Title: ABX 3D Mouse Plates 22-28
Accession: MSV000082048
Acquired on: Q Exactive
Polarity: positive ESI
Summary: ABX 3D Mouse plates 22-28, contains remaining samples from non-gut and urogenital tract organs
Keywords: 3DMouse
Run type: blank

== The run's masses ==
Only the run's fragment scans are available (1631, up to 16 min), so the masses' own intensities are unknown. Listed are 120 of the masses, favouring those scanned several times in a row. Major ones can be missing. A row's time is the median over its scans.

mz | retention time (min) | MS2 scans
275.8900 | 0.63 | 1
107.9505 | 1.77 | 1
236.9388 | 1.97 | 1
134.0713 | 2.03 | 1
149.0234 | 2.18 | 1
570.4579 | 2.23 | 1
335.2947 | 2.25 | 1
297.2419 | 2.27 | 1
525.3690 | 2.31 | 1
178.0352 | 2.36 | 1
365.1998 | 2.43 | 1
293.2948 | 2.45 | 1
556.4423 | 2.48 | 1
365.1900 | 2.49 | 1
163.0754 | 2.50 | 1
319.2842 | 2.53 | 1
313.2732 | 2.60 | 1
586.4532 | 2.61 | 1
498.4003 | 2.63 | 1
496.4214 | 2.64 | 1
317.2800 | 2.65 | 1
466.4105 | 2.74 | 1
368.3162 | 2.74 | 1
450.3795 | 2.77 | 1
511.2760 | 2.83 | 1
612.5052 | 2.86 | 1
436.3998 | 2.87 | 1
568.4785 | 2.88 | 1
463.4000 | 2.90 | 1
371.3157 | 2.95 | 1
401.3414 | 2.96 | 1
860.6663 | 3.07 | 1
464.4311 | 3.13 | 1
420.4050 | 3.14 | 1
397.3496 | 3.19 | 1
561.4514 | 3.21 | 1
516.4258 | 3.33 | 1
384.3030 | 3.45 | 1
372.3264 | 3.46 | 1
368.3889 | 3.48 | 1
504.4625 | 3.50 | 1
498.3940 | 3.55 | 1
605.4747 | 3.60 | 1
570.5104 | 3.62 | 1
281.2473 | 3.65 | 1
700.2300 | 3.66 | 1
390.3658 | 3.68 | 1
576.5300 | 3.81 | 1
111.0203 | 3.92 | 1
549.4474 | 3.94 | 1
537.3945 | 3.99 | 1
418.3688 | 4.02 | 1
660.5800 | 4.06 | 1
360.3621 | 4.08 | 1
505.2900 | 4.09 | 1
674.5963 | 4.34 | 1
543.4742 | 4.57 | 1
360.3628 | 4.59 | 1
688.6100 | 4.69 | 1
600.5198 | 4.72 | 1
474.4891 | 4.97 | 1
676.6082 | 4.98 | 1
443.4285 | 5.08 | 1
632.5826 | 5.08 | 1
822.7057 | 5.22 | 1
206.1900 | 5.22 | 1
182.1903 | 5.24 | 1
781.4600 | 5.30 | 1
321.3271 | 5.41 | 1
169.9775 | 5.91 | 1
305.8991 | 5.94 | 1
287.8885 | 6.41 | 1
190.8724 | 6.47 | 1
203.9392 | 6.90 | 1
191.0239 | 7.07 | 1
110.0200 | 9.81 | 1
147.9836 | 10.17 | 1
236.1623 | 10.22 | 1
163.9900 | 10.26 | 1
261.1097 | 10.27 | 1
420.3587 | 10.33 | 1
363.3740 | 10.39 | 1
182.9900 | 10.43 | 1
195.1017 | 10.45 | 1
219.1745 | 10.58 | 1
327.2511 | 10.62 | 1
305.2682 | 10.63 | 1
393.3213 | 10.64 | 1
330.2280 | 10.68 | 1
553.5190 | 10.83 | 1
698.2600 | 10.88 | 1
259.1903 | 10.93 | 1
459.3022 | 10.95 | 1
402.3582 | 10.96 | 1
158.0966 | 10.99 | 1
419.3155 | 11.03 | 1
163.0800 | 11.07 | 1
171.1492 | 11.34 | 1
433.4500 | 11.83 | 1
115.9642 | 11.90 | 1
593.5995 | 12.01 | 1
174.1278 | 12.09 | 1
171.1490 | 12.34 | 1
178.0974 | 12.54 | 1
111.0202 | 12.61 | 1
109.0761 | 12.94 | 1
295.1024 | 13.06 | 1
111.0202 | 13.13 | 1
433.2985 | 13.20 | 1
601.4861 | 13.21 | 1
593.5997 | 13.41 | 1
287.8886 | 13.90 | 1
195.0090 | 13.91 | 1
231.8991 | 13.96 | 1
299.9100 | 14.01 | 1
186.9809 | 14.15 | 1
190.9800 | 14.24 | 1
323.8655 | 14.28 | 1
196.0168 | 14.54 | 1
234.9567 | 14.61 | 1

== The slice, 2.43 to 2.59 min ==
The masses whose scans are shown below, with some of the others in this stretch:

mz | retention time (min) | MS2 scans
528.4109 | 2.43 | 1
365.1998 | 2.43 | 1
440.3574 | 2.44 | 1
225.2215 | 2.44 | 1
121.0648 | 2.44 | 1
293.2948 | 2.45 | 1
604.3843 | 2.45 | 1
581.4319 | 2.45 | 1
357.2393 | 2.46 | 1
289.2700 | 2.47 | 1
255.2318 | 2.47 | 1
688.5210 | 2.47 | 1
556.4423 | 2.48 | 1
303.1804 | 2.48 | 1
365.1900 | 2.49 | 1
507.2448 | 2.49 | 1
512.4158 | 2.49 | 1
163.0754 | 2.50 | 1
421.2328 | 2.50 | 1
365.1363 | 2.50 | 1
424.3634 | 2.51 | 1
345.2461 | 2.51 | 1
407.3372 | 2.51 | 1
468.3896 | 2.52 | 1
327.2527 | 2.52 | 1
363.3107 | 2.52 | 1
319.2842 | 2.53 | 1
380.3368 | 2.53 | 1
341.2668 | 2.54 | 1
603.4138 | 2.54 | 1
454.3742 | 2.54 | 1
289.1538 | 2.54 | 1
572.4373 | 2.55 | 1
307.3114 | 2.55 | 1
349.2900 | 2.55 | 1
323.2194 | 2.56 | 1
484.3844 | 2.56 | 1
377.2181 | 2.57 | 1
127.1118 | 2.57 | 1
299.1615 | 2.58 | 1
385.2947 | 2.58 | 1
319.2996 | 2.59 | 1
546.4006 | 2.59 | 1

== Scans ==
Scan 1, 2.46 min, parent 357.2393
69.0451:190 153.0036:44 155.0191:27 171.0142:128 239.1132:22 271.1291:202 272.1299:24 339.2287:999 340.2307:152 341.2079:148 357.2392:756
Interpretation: Best ion formula, uncertain: C18H38KO4+. This ion alone may not settle the call.
Peak assignments: 339.2287 C18H36KO3+ loss of H2O; 341.2079 C17H34KO4+ loss of CH4; 357.2392 C18H38KO4+ (precursor)

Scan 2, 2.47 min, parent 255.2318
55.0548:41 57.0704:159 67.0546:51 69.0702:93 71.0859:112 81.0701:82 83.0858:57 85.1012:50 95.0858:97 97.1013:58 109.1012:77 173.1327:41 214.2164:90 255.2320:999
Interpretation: Ion formula C16H31O2+; adduct and structure open.
Peak assignments: 55.0548 C4H7+; 57.0704 C4H9+ loss of C12H22O2; 67.0546 C5H7+ loss of C11H24O2; 69.0702 C5H9+ loss of C11H22O2; 71.0859 C5H11+ loss of C11H20O2; 81.0701 C6H9+ loss of C10H22O2; 83.0858 C6H11+ loss of C10H20O2; 85.1012 C6H13+ loss of C10H18O2; 95.0858 C7H11+ loss of C9H20O2; 97.1013 C7H13+ loss of C9H18O2; 109.1012 C8H13+ loss of C8H18O2; 255.2320 C16H31O2+ (precursor)

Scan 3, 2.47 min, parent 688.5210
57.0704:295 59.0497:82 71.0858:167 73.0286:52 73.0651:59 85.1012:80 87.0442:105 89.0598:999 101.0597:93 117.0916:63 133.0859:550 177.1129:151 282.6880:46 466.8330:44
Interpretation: [M+NH4]+ of C34H70O12; a weak lead is CCCCCCCCCCCCOCCOCCOCCOCCOCCOCCOCCOCCOCCOCCOCCO or something close to it. Likely class: Organooxygen compounds.
Peak assignments: 57.0704 C4H9+; 59.0497 C3H7O+; 71.0858 C5H11+; 73.0286 C3H5O2+; 73.0651 C4H9O+; 85.1012 C6H13+; 87.0442 C4H7O2+; 89.0598 C4H9O2+; 101.0597 C5H9O2+; 117.0916 C6H13O2+; 133.0859 C6H13O3+; 177.1129 C8H17O4+

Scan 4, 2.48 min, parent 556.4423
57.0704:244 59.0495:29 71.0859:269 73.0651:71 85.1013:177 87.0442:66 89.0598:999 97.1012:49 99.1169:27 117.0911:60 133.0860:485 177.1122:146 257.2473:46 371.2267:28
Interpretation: [M+NH4]+ of C28H58O9; a weak lead is Octaethylene glycol monododecyl ether, CCCCCCCCCCCCOCCOCCOCCOCCOCCOCCOCCOCCO or something close to it.
Peak assignments: 57.0704 C4H9+; 71.0859 C5H11+; 73.0651 C4H9O+; 85.1013 C6H13+; 87.0442 C4H7O2+; 89.0598 C4H9O2+; 97.1012 C7H13+; 117.0911 C6H13O2+; 133.0860 C6H13O3+; 177.1122 C8H17O4+; 257.2473 C16H33O2+
Ranked candidates for C28H58O9 [M+NH4]+: Octaethylene glycol monododecyl ether, CCCCCCCCCCCCOCCOCCOCCOCCOCCOCCOCCOCCO (0.43); something else (0.57)

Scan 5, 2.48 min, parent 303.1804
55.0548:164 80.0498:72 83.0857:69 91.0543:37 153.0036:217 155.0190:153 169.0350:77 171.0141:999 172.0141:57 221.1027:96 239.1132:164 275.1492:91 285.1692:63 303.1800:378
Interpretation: Small ions: 83.0857 C6H11+, 80.0498 C5H6N+, 55.0548 C4H7+. No confident formula. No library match.

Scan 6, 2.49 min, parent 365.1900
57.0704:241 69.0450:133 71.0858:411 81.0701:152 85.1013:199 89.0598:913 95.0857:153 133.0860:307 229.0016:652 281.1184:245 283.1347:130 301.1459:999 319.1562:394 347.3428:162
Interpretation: Small ions: 133.0860 C6H13O3+, 95.0857 C7H11+, 89.0598 C4H9O2+, 85.1013 C6H13+, 81.0701 C6H9+, 71.0858 C5H11+, 69.0450 C3H5N2+, 57.0704 C4H9+. Often a marker: 133.0860 (polyethylene glycol unit), 89.0598 (polyethylene glycol unit); isomers are possible. No confident formula. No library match.

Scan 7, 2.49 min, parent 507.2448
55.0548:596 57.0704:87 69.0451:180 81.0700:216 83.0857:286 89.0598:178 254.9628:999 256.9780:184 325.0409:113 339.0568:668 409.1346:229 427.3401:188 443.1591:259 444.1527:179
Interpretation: Small ions: 89.0598 C4H9O2+, 83.0857 C6H11+, 81.0700 C6H9+, 69.0451 C3H5N2+, 57.0704 C4H9+, 55.0548 C4H7+. Often a marker: 89.0598 (polyethylene glycol unit); isomers are possible. Tentative formulas, best first: C23H39O12+ 0.48. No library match.

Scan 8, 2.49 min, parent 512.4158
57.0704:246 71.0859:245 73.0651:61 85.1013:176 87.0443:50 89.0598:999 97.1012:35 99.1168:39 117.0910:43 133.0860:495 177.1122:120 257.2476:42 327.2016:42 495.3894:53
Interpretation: [M+NH4]+ of C26H54O8; a weak lead is Dodecylheptaglycol, CCCCCCCCCCCCOCCOCCOCCOCCOCCOCCOCCO or something close to it.
Peak assignments: 57.0704 C4H9+; 71.0859 C5H11+; 73.0651 C4H9O+; 85.1013 C6H13+; 87.0443 C4H7O2+; 89.0598 C4H9O2+; 117.0910 C6H13O2+; 133.0860 C6H13O3+; 177.1122 C8H17O4+; 257.2476 C16H33O2+; 327.2016 C14H31O8+ loss of C12H27N; 495.3894 C26H55O8+ loss of NH3
Ranked candidates for C26H54O8 [M+NH4]+: Dodecylheptaglycol, CCCCCCCCCCCCOCCOCCOCCOCCOCCOCCOCCO (0.33); something else (0.67)

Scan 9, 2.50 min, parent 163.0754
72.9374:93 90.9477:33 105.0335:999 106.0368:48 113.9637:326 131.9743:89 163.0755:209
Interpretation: Ion formula C10H11O2+; adduct and structure open.
Peak assignments: 105.0335 C7H5O+ loss of C3H6O; 163.0755 C10H11O2+ (precursor)

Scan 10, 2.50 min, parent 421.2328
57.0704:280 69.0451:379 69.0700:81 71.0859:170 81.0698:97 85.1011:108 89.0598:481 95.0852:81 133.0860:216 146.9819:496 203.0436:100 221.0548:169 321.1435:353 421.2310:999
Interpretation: Likely Tri(butoxyethyl)phosphate, CCCCOCCOP(=O)(OCCOCCCC)OCCOCCCC (C18H39O7P, [M+Na]+).
Peak assignments: 57.0704 C4H9+ (*CCCC); 69.0700 C5H9+; 71.0859 C5H11+; 81.0698 C6H9+; 85.1011 C6H13+; 89.0598 C4H9O2+; 95.0852 C7H11+; 133.0860 C6H13O3+; 146.9819 C2H5NaO4P+; 203.0436 C6H13NaO4P+; 221.0548 C6H15NaO5P+; 321.1435 C12H27NaO6P+ loss of C6H12O; 421.2310 C18H39NaO7P+ (precursor)
Ranked candidates for C18H39O7P [M+Na]+: Tri(butoxyethyl)phosphate, CCCCOCCOP(=O)(OCCOCCCC)OCCOCCCC (0.83); something else (0.17)

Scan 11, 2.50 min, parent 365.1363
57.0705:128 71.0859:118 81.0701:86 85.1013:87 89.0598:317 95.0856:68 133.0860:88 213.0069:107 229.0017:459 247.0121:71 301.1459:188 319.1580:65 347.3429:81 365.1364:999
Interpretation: C20H22NaO5+; most likely C20H22O5 as [M+Na]+. No structure assigned.

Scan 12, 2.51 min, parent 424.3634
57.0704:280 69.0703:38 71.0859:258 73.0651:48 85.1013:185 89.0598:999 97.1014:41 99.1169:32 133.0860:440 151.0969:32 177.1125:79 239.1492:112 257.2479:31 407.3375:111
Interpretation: Laureth-5, CCCCCCCCCCCCOCCOCCOCCOCCOCCO or a close isomer (C22H46O6, [M+NH4]+).
Peak assignments: 57.0704 C4H9+; 71.0859 C5H11+; 73.0651 C4H9O+; 85.1013 C6H13+; 97.1014 C7H13+; 239.1492 C10H23O6+ loss of C12H27N; 407.3375 C22H47O6+ loss of NH3
Ranked candidates for C22H46O6 [M+NH4]+: Laureth-5, CCCCCCCCCCCCOCCOCCOCCOCCOCCO (0.35); CCCCCC(C)CCCCCOCCOCCOCCOCCOCCO (0.07); CCCCCCCCC(C)CCOCCOCCOCCOCCOCCO (0.06); CCCCCCC(C)CCCCOCCOCCOCCOCCOCCO (0.03); something else (0.49)

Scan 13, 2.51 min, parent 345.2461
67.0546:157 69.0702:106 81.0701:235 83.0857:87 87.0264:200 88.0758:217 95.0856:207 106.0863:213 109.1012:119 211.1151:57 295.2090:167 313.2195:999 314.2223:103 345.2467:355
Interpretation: Mass differences fit CH4O to 313.2195. Small ions: 109.1012 C8H13+, 106.0863 C4H12NO2+, 95.0856 C7H11+, 88.0758 C4H10NO+, 83.0857 C6H11+, 81.0701 C6H9+, 69.0702 C5H9+, 67.0546 C5H7+. No confident formula. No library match.

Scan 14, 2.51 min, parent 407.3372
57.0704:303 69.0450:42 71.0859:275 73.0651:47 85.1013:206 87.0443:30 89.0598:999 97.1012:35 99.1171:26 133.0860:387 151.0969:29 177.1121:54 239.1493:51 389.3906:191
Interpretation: Elutes with scan 12, and together they fit one molecule, C22H46O6, as [M+NH4]+ there and [M+H]+ here. Neutral formula C22H46O6 ([M+H]+); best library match Laureth-5, SMILES CCCCCCCCCCCCOCCOCCOCCOCCOCCO. The spectrum does not place double bonds or branches.
Peak assignments: 57.0704 C4H9+; 71.0859 C5H11+; 73.0651 C4H9O+; 85.1013 C6H13+; 87.0443 C4H7O2+; 97.1012 C7H13+; 99.1171 C7H15+; 151.0969 C6H15O4+; 239.1493 C10H23O6+ loss of C12H24

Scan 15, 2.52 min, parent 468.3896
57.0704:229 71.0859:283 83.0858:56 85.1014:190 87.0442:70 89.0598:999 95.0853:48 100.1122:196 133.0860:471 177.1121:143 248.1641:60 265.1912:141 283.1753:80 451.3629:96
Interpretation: [M+NH4]+ of C24H50O7; a weak lead is Hexaethylene glycol monododecyl ether, CCCCCCCCCCCCOCCOCCOCCOCCOCCOCCO or something close to it.
Peak assignments: 57.0704 C4H9+; 71.0859 C5H11+; 83.0858 C6H11+; 85.1014 C6H13+; 87.0442 C4H7O2+; 95.0853 C7H11+; 283.1753 C12H27O7+ loss of C12H27N; 451.3629 C24H51O7+ loss of NH3
Ranked candidates for C24H50O7 [M+NH4]+: Hexaethylene glycol monododecyl ether, CCCCCCCCCCCCOCCOCCOCCOCCOCCOCCO (0.34); something else (0.66)

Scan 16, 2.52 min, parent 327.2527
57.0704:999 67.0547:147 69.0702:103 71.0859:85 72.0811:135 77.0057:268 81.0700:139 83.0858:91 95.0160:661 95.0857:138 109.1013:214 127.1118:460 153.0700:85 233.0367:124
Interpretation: C19H35O4+; most likely C19H34O4 as [M+H]+. No structure assigned.
Peak assignments: 57.0704 C4H9+; 67.0547 C5H7+; 69.0702 C5H9+; 71.0859 C5H11+; 81.0700 C6H9+; 83.0858 C6H11+; 95.0857 C7H11+; 109.1013 C8H13+; 127.1118 C8H15O+

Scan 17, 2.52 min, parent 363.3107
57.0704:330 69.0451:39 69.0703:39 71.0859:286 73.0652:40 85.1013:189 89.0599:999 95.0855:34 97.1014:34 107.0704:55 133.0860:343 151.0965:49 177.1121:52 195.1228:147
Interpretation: Level 2: 3,6,9,12-Tetraoxatetracosan-1-ol | C20H42O5 | [M+H]+ | CCCCCCCCCCCCOCCOCCOCCOCCO The spectrum does not place double bonds or branches.
Peak assignments: 57.0704 C4H9+; 69.0703 C5H9+; 71.0859 C5H11+; 73.0652 C4H9O+; 85.1013 C6H13+; 97.1014 C7H13+; 107.0704 C4H11O3+; 151.0965 C6H15O4+; 195.1228 C8H19O5+ loss of C12H24

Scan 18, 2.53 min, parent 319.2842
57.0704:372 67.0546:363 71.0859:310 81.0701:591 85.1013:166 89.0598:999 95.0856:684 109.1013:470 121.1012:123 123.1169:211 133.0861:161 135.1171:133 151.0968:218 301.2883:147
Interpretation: [M+H]+ of C18H38O4; a weak lead is Triethylene Glycol Monododecyl Ether, CCCCCCCCCCCCOCCOCCOCCO or something close to it.
Peak assignments: 57.0704 C4H9+; 67.0546 C5H7+; 71.0859 C5H11+; 81.0701 C6H9+; 85.1013 C6H13+; 95.0856 C7H11+; 109.1013 C8H13+; 121.1012 C9H13+; 123.1169 C9H15+; 135.1171 C10H15+; 151.0968 C6H15O4+ loss of C12H24
Ranked candidates for C18H38O4 [M+H]+: Triethylene Glycol Monododecyl Ether, CCCCCCCCCCCCOCCOCCOCCO (0.21); something else (0.79)

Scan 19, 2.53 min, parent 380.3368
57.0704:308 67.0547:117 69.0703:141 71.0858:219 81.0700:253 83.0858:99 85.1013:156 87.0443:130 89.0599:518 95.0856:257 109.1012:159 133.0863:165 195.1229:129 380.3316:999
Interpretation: Appears at about the same time as scan 17, and the two masses fit one molecule, C20H42O5, as [M+H]+ there and [M+NH4]+ here. Without that clue: Small ions: 133.0863 C6H13O3+, 109.1012 C8H13+, 95.0856 C7H11+, 89.0599 C4H9O2+, 87.0443 C4H7O2+, 85.1013 C6H13+, 83.0858 C6H11+, 81.0700 C6H9+, 71.0858 C5H11+, 69.0703 C5H9+, 67.0547 C5H7+, 57.0704 C4H9+. Often a marker: 133.0863 (polyethylene glycol unit), 89.0599 (polyethylene glycol unit); isomers are possible. No confident formula. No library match.

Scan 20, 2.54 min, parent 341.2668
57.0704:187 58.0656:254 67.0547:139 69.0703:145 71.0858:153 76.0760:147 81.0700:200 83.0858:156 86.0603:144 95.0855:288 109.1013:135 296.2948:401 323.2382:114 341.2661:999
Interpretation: Appears at about the same time as scan 18, and together they fit one molecule, C18H38O4, as [M+H]+ there and [M+Na]+ here. The ion is then C18H38NaO4+.
Peak assignments: 57.0704 C4H9+; 67.0547 C5H7+; 69.0703 C5H9+; 71.0858 C5H11+; 81.0700 C6H9+; 83.0858 C6H11+; 95.0855 C7H11+; 109.1013 C8H13+; 341.2661 C18H38NaO4+ (precursor)

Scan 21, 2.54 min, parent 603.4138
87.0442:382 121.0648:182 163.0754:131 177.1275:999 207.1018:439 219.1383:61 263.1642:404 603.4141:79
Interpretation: Small ions: 121.0648 C8H9O+, 87.0442 C4H7O2+. Tentative formulas, best first: C31H60N2O7P+ 0.14. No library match.

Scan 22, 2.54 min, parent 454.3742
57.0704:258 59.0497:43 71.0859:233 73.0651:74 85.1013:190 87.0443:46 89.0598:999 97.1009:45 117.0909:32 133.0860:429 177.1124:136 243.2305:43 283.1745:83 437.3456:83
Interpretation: C23H52NO7+; most likely C23H48O7 as [M+NH4]+. No structure assigned.
Peak assignments: 57.0704 C4H9+; 59.0497 C3H7O+; 71.0859 C5H11+; 73.0651 C4H9O+; 85.1013 C6H13+; 87.0443 C4H7O2+; 89.0598 C4H9O2+; 97.1009 C7H13+; 133.0860 C6H13O3+; 177.1124 C8H17O4+; 283.1745 C12H27O7+ loss of C11H25N; 437.3456 C23H49O7+ loss of NH3
Ranked candidates for C23H48O7 [M+NH4]+: CCCCCCCCCCCOCCOCCOCCOCCOCCOCCO (0.52); something else (0.48)

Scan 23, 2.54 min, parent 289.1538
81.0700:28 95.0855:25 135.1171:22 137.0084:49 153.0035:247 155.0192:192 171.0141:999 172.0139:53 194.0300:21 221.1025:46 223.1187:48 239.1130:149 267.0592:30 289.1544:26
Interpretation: Ion formula C12H27NaO4P+; adduct and structure open. This ion alone may not settle the call. Much of the strong signal is not assigned to this ion.

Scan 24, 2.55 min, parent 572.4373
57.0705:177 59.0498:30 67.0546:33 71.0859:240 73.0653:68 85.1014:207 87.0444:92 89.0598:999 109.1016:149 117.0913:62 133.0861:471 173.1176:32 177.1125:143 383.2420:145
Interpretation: [M+NH4]+ of C28H58O10; a weak lead is CCCCCCCCCCOCCOCCOCCOCCOCCOCCOCCOCCOCCO or something close to it.
Peak assignments: 57.0705 C4H9+; 71.0859 C5H11+; 73.0653 C4H9O+; 85.1014 C6H13+; 87.0444 C4H7O2+; 89.0598 C4H9O2+; 109.1016 C8H13+; 117.0913 C6H13O2+; 133.0861 C6H13O3+; 177.1125 C8H17O4+

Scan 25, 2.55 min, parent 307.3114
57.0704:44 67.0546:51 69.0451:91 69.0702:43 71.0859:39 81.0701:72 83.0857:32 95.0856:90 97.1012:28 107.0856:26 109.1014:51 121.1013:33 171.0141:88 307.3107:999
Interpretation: Small ions: 121.1013 C9H13+, 109.1014 C8H13+, 107.0856 C8H11+, 97.1012 C7H13+, 95.0856 C7H11+, 83.0857 C6H11+, 81.0701 C6H9+, 71.0859 C5H11+, 69.0702 C5H9+, 69.0451 C3H5N2+, 67.0546 C5H7+, 57.0704 C4H9+. No confident formula. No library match.

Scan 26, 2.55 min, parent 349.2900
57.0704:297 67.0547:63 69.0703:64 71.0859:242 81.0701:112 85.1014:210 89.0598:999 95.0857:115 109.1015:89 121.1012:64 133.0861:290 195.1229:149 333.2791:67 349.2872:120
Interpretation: Small ions: 133.0861 C6H13O3+, 121.1012 C9H13+, 109.1015 C8H13+, 95.0857 C7H11+, 89.0598 C4H9O2+, 85.1014 C6H13+, 81.0701 C6H9+, 71.0859 C5H11+, 69.0703 C5H9+, 67.0547 C5H7+, 57.0704 C4H9+. Often a marker: 133.0861 (polyethylene glycol unit), 89.0598 (polyethylene glycol unit); isomers are possible. No confident formula. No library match.

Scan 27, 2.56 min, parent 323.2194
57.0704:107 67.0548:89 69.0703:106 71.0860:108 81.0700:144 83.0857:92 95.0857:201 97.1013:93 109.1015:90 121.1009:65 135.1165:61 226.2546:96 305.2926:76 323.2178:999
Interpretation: Small ions: 121.1009 C9H13+, 109.1015 C8H13+, 97.1013 C7H13+, 95.0857 C7H11+, 83.0857 C6H11+, 81.0700 C6H9+, 71.0860 C5H11+, 69.0703 C5H9+, 67.0548 C5H7+, 57.0704 C4H9+. No confident formula. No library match.

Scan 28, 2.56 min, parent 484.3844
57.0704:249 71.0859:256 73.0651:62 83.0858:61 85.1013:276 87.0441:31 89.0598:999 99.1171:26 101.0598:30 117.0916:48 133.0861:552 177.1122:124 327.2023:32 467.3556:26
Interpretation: [M+NH4]+ of C24H50O8; a weak lead is CCCCCCCCCCOCCOCCOCCOCCOCCOCCOCCO or something close to it.
Peak assignments: 57.0704 C4H9+; 71.0859 C5H11+; 73.0651 C4H9O+; 83.0858 C6H11+; 85.1013 C6H13+; 89.0598 C4H9O2+; 117.0916 C6H13O2+; 133.0861 C6H13O3+; 177.1122 C8H17O4+
Ranked candidates for C24H50O8 [M+NH4]+: CCCCCCCCCCOCCOCCOCCOCCOCCOCCOCCO (0.39); something else (0.61)

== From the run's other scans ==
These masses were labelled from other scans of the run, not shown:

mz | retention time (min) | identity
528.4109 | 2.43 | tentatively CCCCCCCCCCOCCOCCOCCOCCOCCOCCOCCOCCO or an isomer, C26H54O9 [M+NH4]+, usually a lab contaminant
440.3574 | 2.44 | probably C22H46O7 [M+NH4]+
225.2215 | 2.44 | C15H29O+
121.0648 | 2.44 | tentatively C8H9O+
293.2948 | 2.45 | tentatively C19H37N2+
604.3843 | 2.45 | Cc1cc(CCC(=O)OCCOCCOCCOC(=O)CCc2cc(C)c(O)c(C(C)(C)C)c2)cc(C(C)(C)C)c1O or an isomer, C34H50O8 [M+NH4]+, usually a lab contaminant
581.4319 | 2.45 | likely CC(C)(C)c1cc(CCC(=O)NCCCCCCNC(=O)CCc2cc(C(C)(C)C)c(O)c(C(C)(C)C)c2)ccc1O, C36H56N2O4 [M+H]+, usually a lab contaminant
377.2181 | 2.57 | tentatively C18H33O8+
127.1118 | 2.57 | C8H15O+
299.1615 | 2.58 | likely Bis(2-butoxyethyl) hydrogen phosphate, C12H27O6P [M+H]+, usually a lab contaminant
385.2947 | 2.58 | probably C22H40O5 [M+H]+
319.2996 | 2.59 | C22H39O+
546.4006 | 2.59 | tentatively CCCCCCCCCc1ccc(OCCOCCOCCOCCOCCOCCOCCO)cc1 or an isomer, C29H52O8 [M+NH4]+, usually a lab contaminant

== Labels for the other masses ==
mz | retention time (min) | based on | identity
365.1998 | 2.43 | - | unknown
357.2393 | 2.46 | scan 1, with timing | probably [M+K]+ of the molecule that gives 319.2842 (tentatively Triethylene Glycol Monododecyl Ether or an isomer), usually a lab contaminant
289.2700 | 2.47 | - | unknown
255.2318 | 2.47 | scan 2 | C16H31O2+
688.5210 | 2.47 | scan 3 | tentatively CCCCCCCCCCCCOCCOCCOCCOCCOCCOCCOCCOCCOCCOCCOCCO or an isomer, C34H70O12 [M+NH4]+, usually a lab contaminant
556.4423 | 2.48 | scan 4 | tentatively Octaethylene glycol monododecyl ether or an isomer, C28H58O9 [M+NH4]+, usually a lab contaminant
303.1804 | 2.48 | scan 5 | unknown
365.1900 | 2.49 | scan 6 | unknown
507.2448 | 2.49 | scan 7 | unknown
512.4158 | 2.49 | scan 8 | tentatively Dodecylheptaglycol or an isomer, C26H54O8 [M+NH4]+, usually a lab contaminant
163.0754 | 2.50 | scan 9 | C10H11O2+
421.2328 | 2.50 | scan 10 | likely Tri(butoxyethyl)phosphate, C18H39O7P [M+Na]+, usually a lab contaminant
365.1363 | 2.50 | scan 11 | probably C20H22O5 [M+Na]+
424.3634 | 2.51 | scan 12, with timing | probably [M+NH4]+ of the molecule that gives 407.3372 (putatively Laureth-5 or an isomer), usually a lab contaminant
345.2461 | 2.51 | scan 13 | unknown
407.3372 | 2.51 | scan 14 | putatively Laureth-5 or an isomer, C22H46O6 [M+H]+, usually a lab contaminant
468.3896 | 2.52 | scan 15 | tentatively Hexaethylene glycol monododecyl ether or an isomer, C24H50O7 [M+NH4]+, usually a lab contaminant
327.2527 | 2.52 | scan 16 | probably C19H34O4 [M+H]+
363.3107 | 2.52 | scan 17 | putatively 3,6,9,12-Tetraoxatetracosan-1-ol or an isomer, C20H42O5 [M+H]+, usually a lab contaminant
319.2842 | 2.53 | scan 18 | tentatively Triethylene Glycol Monododecyl Ether or an isomer, C18H38O4 [M+H]+, usually a lab contaminant
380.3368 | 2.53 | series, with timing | probably [M+NH4]+ of the molecule that gives 363.3107 (putatively 3,6,9,12-Tetraoxatetracosan-1-ol or an isomer), usually a lab contaminant
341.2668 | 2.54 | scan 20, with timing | probably [M+Na]+ of the molecule that gives 319.2842 (tentatively Triethylene Glycol Monododecyl Ether or an isomer), usually a lab contaminant
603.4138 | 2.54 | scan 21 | unknown
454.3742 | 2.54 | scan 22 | probably C23H48O7 [M+NH4]+
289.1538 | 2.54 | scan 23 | probably C12H27NaO4P+ (the spectrum may be mixed)
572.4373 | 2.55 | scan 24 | tentatively CCCCCCCCCCOCCOCCOCCOCCOCCOCCOCCOCCOCCO or an isomer, C28H58O10 [M+NH4]+, usually a lab contaminant
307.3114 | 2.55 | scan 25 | unknown
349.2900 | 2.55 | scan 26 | unknown
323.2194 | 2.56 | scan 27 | unknown
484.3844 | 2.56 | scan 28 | tentatively CCCCCCCCCCOCCOCCOCCOCCOCCOCCOCCO or an isomer, C24H50O8 [M+NH4]+, usually a lab contaminant

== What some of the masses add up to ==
- At 2.51 min, 2 masses probably come from one molecule, putatively Laureth-5 or an isomer (C22H46O6), usually a lab contaminant: 407.3372 [M+H]+ and 424.3634 [M+NH4]+.
- At 2.52 min, 2 masses probably come from one molecule, putatively 3,6,9,12-Tetraoxatetracosan-1-ol or an isomer (C20H42O5), usually a lab contaminant: 363.3107 [M+H]+ and 380.3368 [M+NH4]+.
- At 2.53 min, 3 masses probably come from one molecule, tentatively Triethylene Glycol Monododecyl Ether or an isomer (C18H38O4), usually a lab contaminant: 319.2842 [M+H]+, 341.2668 [M+Na]+ and 357.2393 [M+K]+.